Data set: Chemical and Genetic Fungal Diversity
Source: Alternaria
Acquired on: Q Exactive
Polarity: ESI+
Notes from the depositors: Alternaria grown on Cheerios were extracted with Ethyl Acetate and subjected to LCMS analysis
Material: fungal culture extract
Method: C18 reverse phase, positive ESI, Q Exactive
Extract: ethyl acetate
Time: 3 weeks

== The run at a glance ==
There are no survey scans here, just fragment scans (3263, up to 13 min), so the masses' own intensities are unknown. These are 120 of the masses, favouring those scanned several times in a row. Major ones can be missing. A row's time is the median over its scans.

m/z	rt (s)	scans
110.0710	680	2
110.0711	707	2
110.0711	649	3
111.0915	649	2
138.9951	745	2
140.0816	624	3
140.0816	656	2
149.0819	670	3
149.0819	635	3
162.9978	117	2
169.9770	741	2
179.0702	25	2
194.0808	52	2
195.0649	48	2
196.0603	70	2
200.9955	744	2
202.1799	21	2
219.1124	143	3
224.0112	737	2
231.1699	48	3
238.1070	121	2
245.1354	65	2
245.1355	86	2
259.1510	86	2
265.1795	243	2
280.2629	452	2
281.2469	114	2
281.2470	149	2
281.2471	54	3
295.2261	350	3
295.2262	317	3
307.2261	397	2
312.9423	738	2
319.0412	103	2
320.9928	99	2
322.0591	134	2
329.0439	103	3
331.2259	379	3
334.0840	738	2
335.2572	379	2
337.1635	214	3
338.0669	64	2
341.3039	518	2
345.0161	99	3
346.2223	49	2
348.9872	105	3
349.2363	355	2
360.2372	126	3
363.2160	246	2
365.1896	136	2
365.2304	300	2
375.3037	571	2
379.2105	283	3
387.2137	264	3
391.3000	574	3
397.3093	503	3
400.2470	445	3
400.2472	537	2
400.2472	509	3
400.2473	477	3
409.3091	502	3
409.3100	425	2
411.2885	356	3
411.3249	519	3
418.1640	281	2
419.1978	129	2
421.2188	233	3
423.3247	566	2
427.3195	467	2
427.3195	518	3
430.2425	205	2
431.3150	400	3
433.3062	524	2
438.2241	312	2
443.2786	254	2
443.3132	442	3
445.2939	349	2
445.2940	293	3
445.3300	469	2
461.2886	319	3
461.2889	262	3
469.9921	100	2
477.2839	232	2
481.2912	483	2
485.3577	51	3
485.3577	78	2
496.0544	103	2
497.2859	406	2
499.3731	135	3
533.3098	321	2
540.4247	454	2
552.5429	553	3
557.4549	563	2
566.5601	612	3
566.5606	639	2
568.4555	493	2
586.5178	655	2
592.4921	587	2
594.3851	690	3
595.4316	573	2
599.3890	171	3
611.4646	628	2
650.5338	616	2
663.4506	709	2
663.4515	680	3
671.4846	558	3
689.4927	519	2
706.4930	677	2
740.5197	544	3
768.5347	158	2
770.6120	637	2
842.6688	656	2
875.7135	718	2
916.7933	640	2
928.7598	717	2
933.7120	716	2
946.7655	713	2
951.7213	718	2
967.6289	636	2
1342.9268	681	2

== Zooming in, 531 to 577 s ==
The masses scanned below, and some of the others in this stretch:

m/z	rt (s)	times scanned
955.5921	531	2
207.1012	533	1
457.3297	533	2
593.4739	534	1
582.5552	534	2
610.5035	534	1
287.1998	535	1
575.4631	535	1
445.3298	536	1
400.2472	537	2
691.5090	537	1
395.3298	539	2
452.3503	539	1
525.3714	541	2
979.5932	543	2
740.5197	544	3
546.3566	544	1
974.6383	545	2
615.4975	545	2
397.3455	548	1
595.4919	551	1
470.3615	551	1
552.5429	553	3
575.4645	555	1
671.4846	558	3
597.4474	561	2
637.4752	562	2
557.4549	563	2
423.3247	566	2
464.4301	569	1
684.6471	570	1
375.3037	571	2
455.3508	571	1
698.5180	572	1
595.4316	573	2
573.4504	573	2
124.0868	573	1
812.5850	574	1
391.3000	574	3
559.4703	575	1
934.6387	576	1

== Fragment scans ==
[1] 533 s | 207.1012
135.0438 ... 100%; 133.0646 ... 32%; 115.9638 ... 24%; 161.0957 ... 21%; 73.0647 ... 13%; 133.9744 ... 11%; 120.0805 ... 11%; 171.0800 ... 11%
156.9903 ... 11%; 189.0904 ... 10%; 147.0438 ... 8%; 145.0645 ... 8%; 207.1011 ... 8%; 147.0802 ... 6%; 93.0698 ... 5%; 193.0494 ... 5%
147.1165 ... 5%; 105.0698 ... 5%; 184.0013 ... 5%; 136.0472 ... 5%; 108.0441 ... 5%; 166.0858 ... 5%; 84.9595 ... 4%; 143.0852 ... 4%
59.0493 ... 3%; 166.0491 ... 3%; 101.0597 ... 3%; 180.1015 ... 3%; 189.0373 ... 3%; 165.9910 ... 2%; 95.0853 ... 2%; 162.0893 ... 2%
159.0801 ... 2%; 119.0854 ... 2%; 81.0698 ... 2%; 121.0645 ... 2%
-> Precursor loses H2O to 189.0904, 2 H2O to 171.0800, CH2O2 to 161.0957. Candidate ion formulas, none certain: C12H15O3+ 0.89. If C12H15O3+: fragment formulas: 189.0904 C12H13O2+, 171.0800 C12H11O+, 161.0957 C11H13O+, 147.0802 C10H11O+, 147.0438 C9H7O2+, 145.0645 C10H9O+, 143.0852 C11H11+, 135.0438 C8H7O2+, 133.0646 C9H9O+, 105.0698 C8H9+, 93.0698 C7H9+, 73.0647 C4H9O+. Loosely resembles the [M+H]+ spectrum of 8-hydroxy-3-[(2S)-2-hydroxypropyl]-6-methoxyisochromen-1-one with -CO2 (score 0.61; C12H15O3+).

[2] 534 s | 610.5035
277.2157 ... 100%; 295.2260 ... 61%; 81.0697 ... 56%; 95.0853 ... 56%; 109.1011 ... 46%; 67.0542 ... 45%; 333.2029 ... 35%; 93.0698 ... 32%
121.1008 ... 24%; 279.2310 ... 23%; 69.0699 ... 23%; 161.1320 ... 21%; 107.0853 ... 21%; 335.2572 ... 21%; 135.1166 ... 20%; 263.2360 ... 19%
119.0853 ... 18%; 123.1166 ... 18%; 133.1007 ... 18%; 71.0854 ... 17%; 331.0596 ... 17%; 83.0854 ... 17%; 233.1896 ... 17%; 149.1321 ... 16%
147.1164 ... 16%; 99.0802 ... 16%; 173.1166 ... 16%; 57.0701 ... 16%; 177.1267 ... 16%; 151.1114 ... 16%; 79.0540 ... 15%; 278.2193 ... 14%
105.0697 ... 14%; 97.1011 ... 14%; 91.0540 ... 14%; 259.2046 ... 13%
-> The ion is C36H68NO6+. Another ion of the same compound would help confirm this. (p = 0.91).
Peak assignments: 57.0701 = C4H9+; 67.0542 = C5H7+; 69.0699 = C5H9+; 71.0854 = C5H11+; 79.0540 = C6H7+; 81.0697 = C6H9+; 83.0854 = C6H11+; 91.0540 = C7H7+; 93.0698 = C7H9+; 95.0853 = C7H11+; 97.1011 = C7H13+; 99.0802 = C6H11O+; 105.0697 = C8H9+; 107.0853 = C8H11+; 109.1011 = C8H13+; 119.0853 = C9H11+; 123.1166 = C9H15+; 133.1007 = C10H13+; 135.1166 = C10H15+; 147.1164 = C11H15+; 149.1321 = C11H17+; 151.1114 = C10H15O+; 161.1320 = C12H17+; 173.1166 = C9H17O3+; 177.1267 = C12H17O+; 233.1896 = C16H25O+; 259.2046 = C18H27O+; 263.2360 = C18H31O+; 277.2157 = C18H29O2+; 279.2310 = C18H31O2+; 295.2260 = C18H31O3+; 335.2572 = C21H35O3+

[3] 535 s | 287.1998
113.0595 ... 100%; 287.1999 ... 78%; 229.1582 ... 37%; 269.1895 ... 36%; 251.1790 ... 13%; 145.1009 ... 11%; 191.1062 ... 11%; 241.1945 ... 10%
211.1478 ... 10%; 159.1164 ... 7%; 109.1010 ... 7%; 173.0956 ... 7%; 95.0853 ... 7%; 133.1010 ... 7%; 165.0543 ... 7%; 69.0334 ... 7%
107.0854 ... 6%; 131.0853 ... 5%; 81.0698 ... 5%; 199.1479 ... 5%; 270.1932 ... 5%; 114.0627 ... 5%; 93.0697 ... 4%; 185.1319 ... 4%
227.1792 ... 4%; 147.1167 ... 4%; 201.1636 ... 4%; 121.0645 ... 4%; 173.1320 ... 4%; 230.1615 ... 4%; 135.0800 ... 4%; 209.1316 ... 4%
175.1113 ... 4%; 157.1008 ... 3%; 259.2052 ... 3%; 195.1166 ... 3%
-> The ion is C19H27O2+. (p = 1.00).
Peak assignments: 69.0334 = C4H5O+; 81.0698 = C6H9+; 93.0697 = C7H9+; 95.0853 = C7H11+; 107.0854 = C8H11+; 109.1010 = C8H13+; 113.0595 = C6H9O2+; 121.0645 = C8H9O+; 131.0853 = C10H11+; 133.1010 = C10H13+; 145.1009 = C11H13+; 147.1167 = C11H15+; 159.1164 = C12H15+; 173.0956 = C12H13O+; 185.1319 = C14H17+; 191.1062 = C12H15O2+; 199.1479 = C15H19+; 201.1636 = C15H21+; 211.1478 = C16H19+; 227.1792 = C17H23+; 229.1582 = C16H21O+; 241.1945 = C18H25+; 251.1790 = C19H23+; 269.1895 = C19H25O+; 287.1999 = precursor

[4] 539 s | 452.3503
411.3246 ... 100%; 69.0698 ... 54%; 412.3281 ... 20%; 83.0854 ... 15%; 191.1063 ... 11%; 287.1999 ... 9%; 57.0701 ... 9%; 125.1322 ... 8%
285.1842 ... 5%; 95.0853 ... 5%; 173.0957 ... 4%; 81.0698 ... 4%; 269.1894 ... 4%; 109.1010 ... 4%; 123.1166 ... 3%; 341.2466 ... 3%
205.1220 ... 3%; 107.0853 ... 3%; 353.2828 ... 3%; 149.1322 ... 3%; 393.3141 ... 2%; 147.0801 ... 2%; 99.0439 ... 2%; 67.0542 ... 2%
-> Fragments with one fitting formula: 125.1322 C9H17+, 83.0854 C6H11+, 69.0698 C5H9+, 57.0701 C4H9+. Candidate ion formulas, none certain: C30H46NO2+ 0.39.

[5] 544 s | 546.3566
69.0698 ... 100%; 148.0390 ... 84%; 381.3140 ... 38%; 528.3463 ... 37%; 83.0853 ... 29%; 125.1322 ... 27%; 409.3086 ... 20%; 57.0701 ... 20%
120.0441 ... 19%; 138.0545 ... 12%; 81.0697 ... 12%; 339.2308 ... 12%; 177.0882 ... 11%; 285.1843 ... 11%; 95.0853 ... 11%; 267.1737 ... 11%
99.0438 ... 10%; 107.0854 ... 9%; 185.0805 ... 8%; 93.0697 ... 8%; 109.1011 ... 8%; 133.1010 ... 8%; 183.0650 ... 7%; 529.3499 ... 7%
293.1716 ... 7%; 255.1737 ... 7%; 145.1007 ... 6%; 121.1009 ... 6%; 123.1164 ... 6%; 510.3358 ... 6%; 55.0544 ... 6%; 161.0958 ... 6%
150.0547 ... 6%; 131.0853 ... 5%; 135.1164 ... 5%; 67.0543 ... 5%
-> Level 4: C35H48NO4+.
Peak assignments: 55.0544 = C4H7+; 57.0701 = C4H9+; 67.0543 = C5H7+; 69.0698 = C5H9+; 81.0697 = C6H9+; 83.0853 = C6H11+; 93.0697 = C7H9+; 95.0853 = C7H11+; 99.0438 = C5H7O2+; 107.0854 = C8H11+; 109.1011 = C8H13+; 120.0441 = C7H6NO+; 123.1164 = C9H15+; 125.1322 = C9H17+; 131.0853 = C10H11+; 133.1010 = C10H13+; 135.1164 = C10H15+; 138.0545 = C7H8NO2+; 145.1007 = C11H13+; 148.0390 = C8H6NO2+; 150.0547 = C8H8NO2+; 161.0958 = C11H13O+; 183.0650 = C9H11O4+; 185.0805 = C9H13O4+; 255.1737 = C18H23O+; 267.1737 = C19H23O+; 285.1843 = C19H25O2+; 339.2308 = C23H31O2+; 381.3140 = C27H41O+; 409.3086 = C28H41O2+; 510.3358 = C35H44NO2+; 528.3463 = C35H46NO3+

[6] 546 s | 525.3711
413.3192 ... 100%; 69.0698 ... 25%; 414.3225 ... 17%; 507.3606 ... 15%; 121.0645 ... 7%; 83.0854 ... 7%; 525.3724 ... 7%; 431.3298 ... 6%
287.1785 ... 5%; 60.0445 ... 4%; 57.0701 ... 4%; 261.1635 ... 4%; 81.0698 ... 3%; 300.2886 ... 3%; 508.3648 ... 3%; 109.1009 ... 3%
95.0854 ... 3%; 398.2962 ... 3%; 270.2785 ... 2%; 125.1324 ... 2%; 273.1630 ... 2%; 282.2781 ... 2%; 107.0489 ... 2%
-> C29H53N2O4S+ fits the precursor's mass; [M+H]+ of C29H52N2O4S. Structure not assigned.
Peak assignments: 57.0701 = C4H9+; 60.0445 = C2H6NO+; 69.0698 = C5H9+; 83.0854 = C6H11+; 121.0645 = C8H9O+; 413.3192 = C23H45N2O2S+; 431.3298 = C23H47N2O3S+; 507.3606 = C29H51N2O3S+; 525.3724 = precursor

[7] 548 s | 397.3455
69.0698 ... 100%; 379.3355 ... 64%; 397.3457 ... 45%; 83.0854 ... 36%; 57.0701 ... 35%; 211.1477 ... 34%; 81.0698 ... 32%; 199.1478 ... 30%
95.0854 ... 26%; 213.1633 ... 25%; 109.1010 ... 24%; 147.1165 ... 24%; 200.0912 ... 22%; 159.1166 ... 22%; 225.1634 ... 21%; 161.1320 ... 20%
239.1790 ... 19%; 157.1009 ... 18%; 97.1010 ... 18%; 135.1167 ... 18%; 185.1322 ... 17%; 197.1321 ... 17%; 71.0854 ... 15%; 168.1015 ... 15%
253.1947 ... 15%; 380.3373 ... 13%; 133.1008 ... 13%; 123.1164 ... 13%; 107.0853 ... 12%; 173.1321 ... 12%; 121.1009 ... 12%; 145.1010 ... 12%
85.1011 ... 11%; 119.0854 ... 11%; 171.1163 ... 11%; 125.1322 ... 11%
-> The ion is C28H45O+. (p = 1.00). Likely class: Steroids and steroid derivatives.
Peak assignments: 57.0701 = C4H9+; 69.0698 = C5H9+; 71.0854 = C5H11+; 81.0698 = C6H9+; 83.0854 = C6H11+; 85.1011 = C6H13+; 95.0854 = C7H11+; 97.1010 = C7H13+; 107.0853 = C8H11+; 109.1010 = C8H13+; 119.0854 = C9H11+; 123.1164 = C9H15+; 125.1322 = C9H17+; 133.1008 = C10H13+; 135.1167 = C10H15+; 145.1010 = C11H13+; 147.1165 = C11H15+; 157.1009 = C12H13+; 159.1166 = C12H15+; 161.1320 = C12H17+; 171.1163 = C13H15+; 173.1321 = C13H17+; 185.1322 = C14H17+; 197.1321 = C15H17+; 199.1478 = C15H19+; 211.1477 = C16H19+; 213.1633 = C16H21+; 225.1634 = C17H21+; 239.1790 = C18H23+; 253.1947 = C19H25+; 379.3355 = C28H43+; 397.3457 = precursor
Possible structures for C28H44O [M+H]+ (probability): Ergosterol, CC(C)C(C)C=CC(C)C1CCC2C3=CC=C4CC(O)CCC4(C)C3CCC21C 22%; Vitamin D2, C=C1CCC(O)CC1=CC=C1CCCC2(C)C1CCC2C(C)C=CC(C)C(C)C 12%; CC=C(CC)CCC(C)C1CCC2C3=CC=C4CC(O)CCC4(C)C3CCC21C 3%; none of these 63%

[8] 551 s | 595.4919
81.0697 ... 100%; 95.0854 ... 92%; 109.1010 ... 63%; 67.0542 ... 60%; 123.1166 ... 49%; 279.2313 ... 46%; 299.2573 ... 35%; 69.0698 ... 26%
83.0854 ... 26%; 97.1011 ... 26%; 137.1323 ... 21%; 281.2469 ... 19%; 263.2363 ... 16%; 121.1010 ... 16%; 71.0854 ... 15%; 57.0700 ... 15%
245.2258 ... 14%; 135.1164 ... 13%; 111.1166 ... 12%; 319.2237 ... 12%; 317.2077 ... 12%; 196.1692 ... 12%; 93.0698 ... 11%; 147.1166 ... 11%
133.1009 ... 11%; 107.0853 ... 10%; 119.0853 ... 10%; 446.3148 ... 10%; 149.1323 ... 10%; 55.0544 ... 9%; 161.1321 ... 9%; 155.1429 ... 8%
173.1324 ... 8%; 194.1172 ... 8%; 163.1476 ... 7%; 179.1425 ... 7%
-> Ion formula probably C36H67O6+. (p = 0.81).
Peak assignments: 55.0544 = C4H7+; 57.0700 = C4H9+; 67.0542 = C5H7+; 69.0698 = C5H9+; 71.0854 = C5H11+; 81.0697 = C6H9+; 83.0854 = C6H11+; 93.0698 = C7H9+; 95.0854 = C7H11+; 97.1011 = C7H13+; 107.0853 = C8H11+; 109.1010 = C8H13+; 111.1166 = C8H15+; 119.0853 = C9H11+; 123.1166 = C9H15+; 133.1009 = C10H13+; 135.1164 = C10H15+; 137.1323 = C10H17+; 147.1166 = C11H15+; 149.1323 = C11H17+; 155.1429 = C10H19O+; 161.1321 = C12H17+; 163.1476 = C12H19+; 173.1324 = C13H17+; 179.1425 = C12H19O+; 245.2258 = C18H29+; 263.2363 = C18H31O+; 279.2313 = C18H31O2+; 281.2469 = C18H33O2+; 299.2573 = C18H35O3+

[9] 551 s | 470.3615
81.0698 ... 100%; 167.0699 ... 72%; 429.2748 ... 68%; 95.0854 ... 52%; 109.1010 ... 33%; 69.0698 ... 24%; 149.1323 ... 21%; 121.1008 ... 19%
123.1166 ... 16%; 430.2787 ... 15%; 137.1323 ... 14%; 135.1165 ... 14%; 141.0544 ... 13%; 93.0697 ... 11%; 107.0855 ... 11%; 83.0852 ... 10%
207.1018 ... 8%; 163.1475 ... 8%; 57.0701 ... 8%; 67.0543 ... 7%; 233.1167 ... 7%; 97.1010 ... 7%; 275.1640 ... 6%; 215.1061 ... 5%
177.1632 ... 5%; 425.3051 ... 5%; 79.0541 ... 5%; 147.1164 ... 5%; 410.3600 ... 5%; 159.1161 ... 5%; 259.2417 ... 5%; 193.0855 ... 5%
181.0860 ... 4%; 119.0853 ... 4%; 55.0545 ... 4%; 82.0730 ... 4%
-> The ion is C30H48NO3+. (p = 1.00). Likely class: Prenol lipids.
Peak assignments: 55.0545 = C4H7+; 57.0701 = C4H9+; 67.0543 = C5H7+; 69.0698 = C5H9+; 79.0541 = C6H7+; 81.0698 = C6H9+; 83.0852 = C6H11+; 93.0697 = C7H9+; 95.0854 = C7H11+; 97.1010 = C7H13+; 107.0855 = C8H11+; 109.1010 = C8H13+; 119.0853 = C9H11+; 123.1166 = C9H15+; 135.1165 = C10H15+; 137.1323 = C10H17+; 141.0544 = C7H9O3+; 147.1164 = C11H15+; 149.1323 = C11H17+; 159.1161 = C12H15+; 163.1475 = C12H19+; 167.0699 = C9H11O3+; 177.1632 = C13H21+; 181.0860 = C10H13O3+; 193.0855 = C11H13O3+; 207.1018 = C12H15O3+; 215.1061 = C14H15O2+; 233.1167 = C14H17O3+; 259.2417 = C19H31+; 275.1640 = C17H23O3+; 425.3051 = C28H41O3+

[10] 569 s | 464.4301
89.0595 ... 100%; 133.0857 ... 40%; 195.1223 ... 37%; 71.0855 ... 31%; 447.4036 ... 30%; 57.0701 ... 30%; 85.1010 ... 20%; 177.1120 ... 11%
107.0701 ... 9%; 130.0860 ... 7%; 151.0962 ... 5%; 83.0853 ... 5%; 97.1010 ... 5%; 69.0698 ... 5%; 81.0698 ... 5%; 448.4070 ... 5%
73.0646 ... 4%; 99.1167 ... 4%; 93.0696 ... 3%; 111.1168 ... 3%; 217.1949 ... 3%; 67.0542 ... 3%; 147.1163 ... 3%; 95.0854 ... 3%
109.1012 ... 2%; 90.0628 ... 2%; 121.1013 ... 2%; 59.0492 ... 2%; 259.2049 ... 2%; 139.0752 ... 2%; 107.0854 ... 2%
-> Ion C26H58NO5+, likely [M+NH4]+ of C26H54O5; structure open. (p = 0.99).
Peak assignments: 57.0701 = C4H9+; 69.0698 = C5H9+; 71.0855 = C5H11+; 73.0646 = C4H9O+; 81.0698 = C6H9+; 83.0853 = C6H11+; 85.1010 = C6H13+; 97.1010 = C7H13+; 107.0701 = C4H11O3+; 151.0962 = C6H15O4+; 195.1223 = C8H19O5+; 447.4036 = C26H55O5+
Possible structures for C26H54O5 [M+NH4]+ (probability): 2-[2-[2-(2-octadecoxyethoxy)ethoxy]ethoxy]ethanol, CCCCCCCCCCCCCCCCCCOCCOCCOCCOCCO 46%; none of these 54%

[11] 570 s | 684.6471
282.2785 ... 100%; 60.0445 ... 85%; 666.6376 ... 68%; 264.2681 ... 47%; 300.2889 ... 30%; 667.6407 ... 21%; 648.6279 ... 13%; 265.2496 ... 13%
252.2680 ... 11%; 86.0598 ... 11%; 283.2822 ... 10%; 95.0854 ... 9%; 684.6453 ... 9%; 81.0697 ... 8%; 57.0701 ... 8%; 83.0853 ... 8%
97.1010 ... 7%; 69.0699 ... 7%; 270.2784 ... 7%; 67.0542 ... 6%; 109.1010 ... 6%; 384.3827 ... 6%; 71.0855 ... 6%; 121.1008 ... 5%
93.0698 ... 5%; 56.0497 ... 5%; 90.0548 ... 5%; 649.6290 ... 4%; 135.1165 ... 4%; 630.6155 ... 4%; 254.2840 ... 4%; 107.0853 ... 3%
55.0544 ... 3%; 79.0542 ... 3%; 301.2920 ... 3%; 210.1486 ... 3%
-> Ion C42H86NO5+, likely [M+H]+ of C42H85NO5; structure open. (p = 0.99). Likely class: Sphingolipids.
Peak assignments: 56.0497 = C3H6N+; 57.0701 = C4H9+; 60.0445 = C2H6NO+; 67.0542 = C5H7+; 69.0699 = C5H9+; 71.0855 = C5H11+; 81.0697 = C6H9+; 83.0853 = C6H11+; 86.0598 = C4H8NO+; 90.0548 = C3H8NO2+; 93.0698 = C7H9+; 95.0854 = C7H11+; 97.1010 = C7H13+; 109.1010 = C8H13+; 252.2680 = C17H34N+; 264.2681 = C18H34N+; 270.2784 = C17H36NO+; 282.2785 = C18H36NO+; 300.2889 = C18H38NO2+; 384.3827 = C24H50NO2+; 648.6279 = C42H82NO3+; 666.6376 = C42H84NO4+; 684.6453 = precursor

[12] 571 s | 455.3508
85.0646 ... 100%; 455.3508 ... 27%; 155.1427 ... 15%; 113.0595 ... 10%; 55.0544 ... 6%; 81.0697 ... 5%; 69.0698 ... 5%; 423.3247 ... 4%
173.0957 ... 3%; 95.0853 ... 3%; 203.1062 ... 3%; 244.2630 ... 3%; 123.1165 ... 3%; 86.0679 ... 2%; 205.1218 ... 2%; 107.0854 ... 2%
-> The ion is C30H47O3+. (p = 0.99).
Peak assignments: 55.0544 = C4H7+; 69.0698 = C5H9+; 81.0697 = C6H9+; 85.0646 = C5H9O+; 113.0595 = C6H9O2+; 155.1427 = C10H19O+; 455.3508 = precursor

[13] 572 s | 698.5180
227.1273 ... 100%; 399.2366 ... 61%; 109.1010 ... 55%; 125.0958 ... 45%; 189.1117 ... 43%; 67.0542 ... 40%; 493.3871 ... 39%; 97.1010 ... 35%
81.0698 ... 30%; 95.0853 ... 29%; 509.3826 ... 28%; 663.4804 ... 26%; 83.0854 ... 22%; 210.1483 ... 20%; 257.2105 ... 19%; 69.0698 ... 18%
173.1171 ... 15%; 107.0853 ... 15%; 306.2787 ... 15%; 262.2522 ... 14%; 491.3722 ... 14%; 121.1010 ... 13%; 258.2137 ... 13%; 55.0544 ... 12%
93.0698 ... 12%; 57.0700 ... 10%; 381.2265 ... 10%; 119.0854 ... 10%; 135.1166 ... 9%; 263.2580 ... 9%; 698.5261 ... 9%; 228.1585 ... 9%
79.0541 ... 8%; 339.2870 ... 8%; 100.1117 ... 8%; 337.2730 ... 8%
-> The ion is C39H72NO9+. (p = 0.98). Likely class: Glycerolipids.
Peak assignments: 55.0544 = C4H7+; 57.0700 = C4H9+; 67.0542 = C5H7+; 69.0698 = C5H9+; 79.0541 = C6H7+; 81.0698 = C6H9+; 83.0854 = C6H11+; 93.0698 = C7H9+; 95.0853 = C7H11+; 97.1010 = C7H13+; 107.0853 = C8H11+; 109.1010 = C8H13+; 119.0854 = C9H11+; 125.0958 = C8H13O+; 135.1166 = C10H15+; 173.1171 = C9H17O3+; 189.1117 = C9H17O4+; 210.1483 = C12H20NO2+; 227.1273 = C12H19O4+; 228.1585 = C12H22NO3+; 257.2105 = C15H29O3+; 262.2522 = C18H32N+; 306.2787 = C20H36NO+; 337.2730 = C21H37O3+; 381.2265 = C21H33O6+; 399.2366 = C21H35O7+; 491.3722 = C30H51O5+; 493.3871 = C30H53O5+; 509.3826 = C30H53O6+; 663.4804 = C39H67O8+; 698.5261 = precursor

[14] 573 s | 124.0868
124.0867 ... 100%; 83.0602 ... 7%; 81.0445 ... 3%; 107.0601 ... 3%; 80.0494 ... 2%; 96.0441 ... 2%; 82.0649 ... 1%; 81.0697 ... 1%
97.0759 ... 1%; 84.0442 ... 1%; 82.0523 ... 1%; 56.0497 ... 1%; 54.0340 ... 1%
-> The ion is C6H10N3+. (p = 1.00).
Peak assignments: 54.0340 = C3H4N+; 56.0497 = C3H6N+; 80.0494 = C5H6N+; 81.0445 = C4H5N2+; 82.0649 = C5H8N+; 83.0602 = C4H7N2+; 97.0759 = C5H9N2+; 107.0601 = C6H7N2+; 124.0867 = precursor

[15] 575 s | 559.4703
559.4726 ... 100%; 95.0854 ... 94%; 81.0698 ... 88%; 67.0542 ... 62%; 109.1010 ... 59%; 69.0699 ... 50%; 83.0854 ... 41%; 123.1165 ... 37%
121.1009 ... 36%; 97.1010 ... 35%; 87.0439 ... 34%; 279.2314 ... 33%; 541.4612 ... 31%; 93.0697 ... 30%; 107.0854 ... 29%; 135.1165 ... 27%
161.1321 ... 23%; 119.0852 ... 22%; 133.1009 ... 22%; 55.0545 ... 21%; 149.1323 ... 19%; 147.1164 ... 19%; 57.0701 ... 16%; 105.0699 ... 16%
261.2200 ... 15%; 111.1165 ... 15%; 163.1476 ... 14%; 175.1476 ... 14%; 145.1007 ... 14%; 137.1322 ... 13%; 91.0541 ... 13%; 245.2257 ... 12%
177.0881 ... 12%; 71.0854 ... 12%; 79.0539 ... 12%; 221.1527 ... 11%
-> Ion formula probably C36H63O4+. (p = 0.82).
Peak assignments: 55.0545 = C4H7+; 57.0701 = C4H9+; 67.0542 = C5H7+; 69.0699 = C5H9+; 71.0854 = C5H11+; 79.0539 = C6H7+; 81.0698 = C6H9+; 83.0854 = C6H11+; 87.0439 = C4H7O2+; 91.0541 = C7H7+; 93.0697 = C7H9+; 95.0854 = C7H11+; 97.1010 = C7H13+; 105.0699 = C8H9+; 107.0854 = C8H11+; 109.1010 = C8H13+; 111.1165 = C8H15+; 119.0852 = C9H11+; 123.1165 = C9H15+; 133.1009 = C10H13+; 135.1165 = C10H15+; 137.1322 = C10H17+; 145.1007 = C11H13+; 147.1164 = C11H15+; 149.1323 = C11H17+; 161.1321 = C12H17+; 163.1476 = C12H19+; 175.1476 = C13H19+; 221.1527 = C14H21O2+; 245.2257 = C18H29+; 261.2200 = C18H29O+; 279.2314 = C18H31O2+; 541.4612 = C36H61O3+; 559.4726 = precursor

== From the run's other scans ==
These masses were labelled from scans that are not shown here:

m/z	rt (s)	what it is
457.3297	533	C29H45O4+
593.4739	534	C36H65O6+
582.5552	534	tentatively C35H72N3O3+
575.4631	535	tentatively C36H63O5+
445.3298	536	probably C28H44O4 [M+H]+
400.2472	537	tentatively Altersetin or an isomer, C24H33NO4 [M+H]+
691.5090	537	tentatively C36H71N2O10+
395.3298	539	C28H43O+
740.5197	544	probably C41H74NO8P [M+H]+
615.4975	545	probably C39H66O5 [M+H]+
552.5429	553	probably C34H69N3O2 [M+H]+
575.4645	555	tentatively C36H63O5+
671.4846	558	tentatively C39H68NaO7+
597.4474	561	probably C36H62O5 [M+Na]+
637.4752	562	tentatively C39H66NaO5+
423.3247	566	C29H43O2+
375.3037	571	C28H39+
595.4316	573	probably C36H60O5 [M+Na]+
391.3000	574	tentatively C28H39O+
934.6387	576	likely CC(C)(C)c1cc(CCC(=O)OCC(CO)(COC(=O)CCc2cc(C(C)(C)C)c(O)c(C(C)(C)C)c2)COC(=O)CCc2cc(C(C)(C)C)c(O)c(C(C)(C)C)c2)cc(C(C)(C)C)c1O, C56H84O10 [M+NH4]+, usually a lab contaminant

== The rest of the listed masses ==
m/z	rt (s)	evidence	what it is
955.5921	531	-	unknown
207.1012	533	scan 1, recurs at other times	unknown (perhaps background, or a peak's tail)
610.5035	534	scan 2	probably C36H68NO6+
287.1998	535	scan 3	C19H27O2+
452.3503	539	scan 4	unknown
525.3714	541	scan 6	probably C29H52N2O4S [M+H]+
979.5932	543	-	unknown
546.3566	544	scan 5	C35H48NO4+
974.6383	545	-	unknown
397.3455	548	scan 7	C28H45O+
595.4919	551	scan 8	tentatively C36H67O6+
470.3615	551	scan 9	C30H48NO3+
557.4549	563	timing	probably [M+H-H2O]+ of the molecule that gives 597.4474 (C36H62O5)
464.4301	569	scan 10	probably C26H54O5 [M+NH4]+
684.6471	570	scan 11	probably C42H85NO5 [M+H]+
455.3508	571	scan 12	C30H47O3+
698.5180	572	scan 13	C39H72NO9+
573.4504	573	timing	probably [M+H]+ of the molecule that gives 595.4316 (C36H60O5)
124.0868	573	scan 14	C6H10N3+
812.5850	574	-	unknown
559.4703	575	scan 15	tentatively C36H63O4+

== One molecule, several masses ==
- At 561 s, 2 masses probably come from one molecule, C36H62O5: 597.4474 [M+Na]+ and 557.4549 [M+H-H2O]+.
- At 573 s, 2 masses probably come from one molecule, C36H60O5: 595.4316 [M+Na]+ and 573.4504 [M+H]+.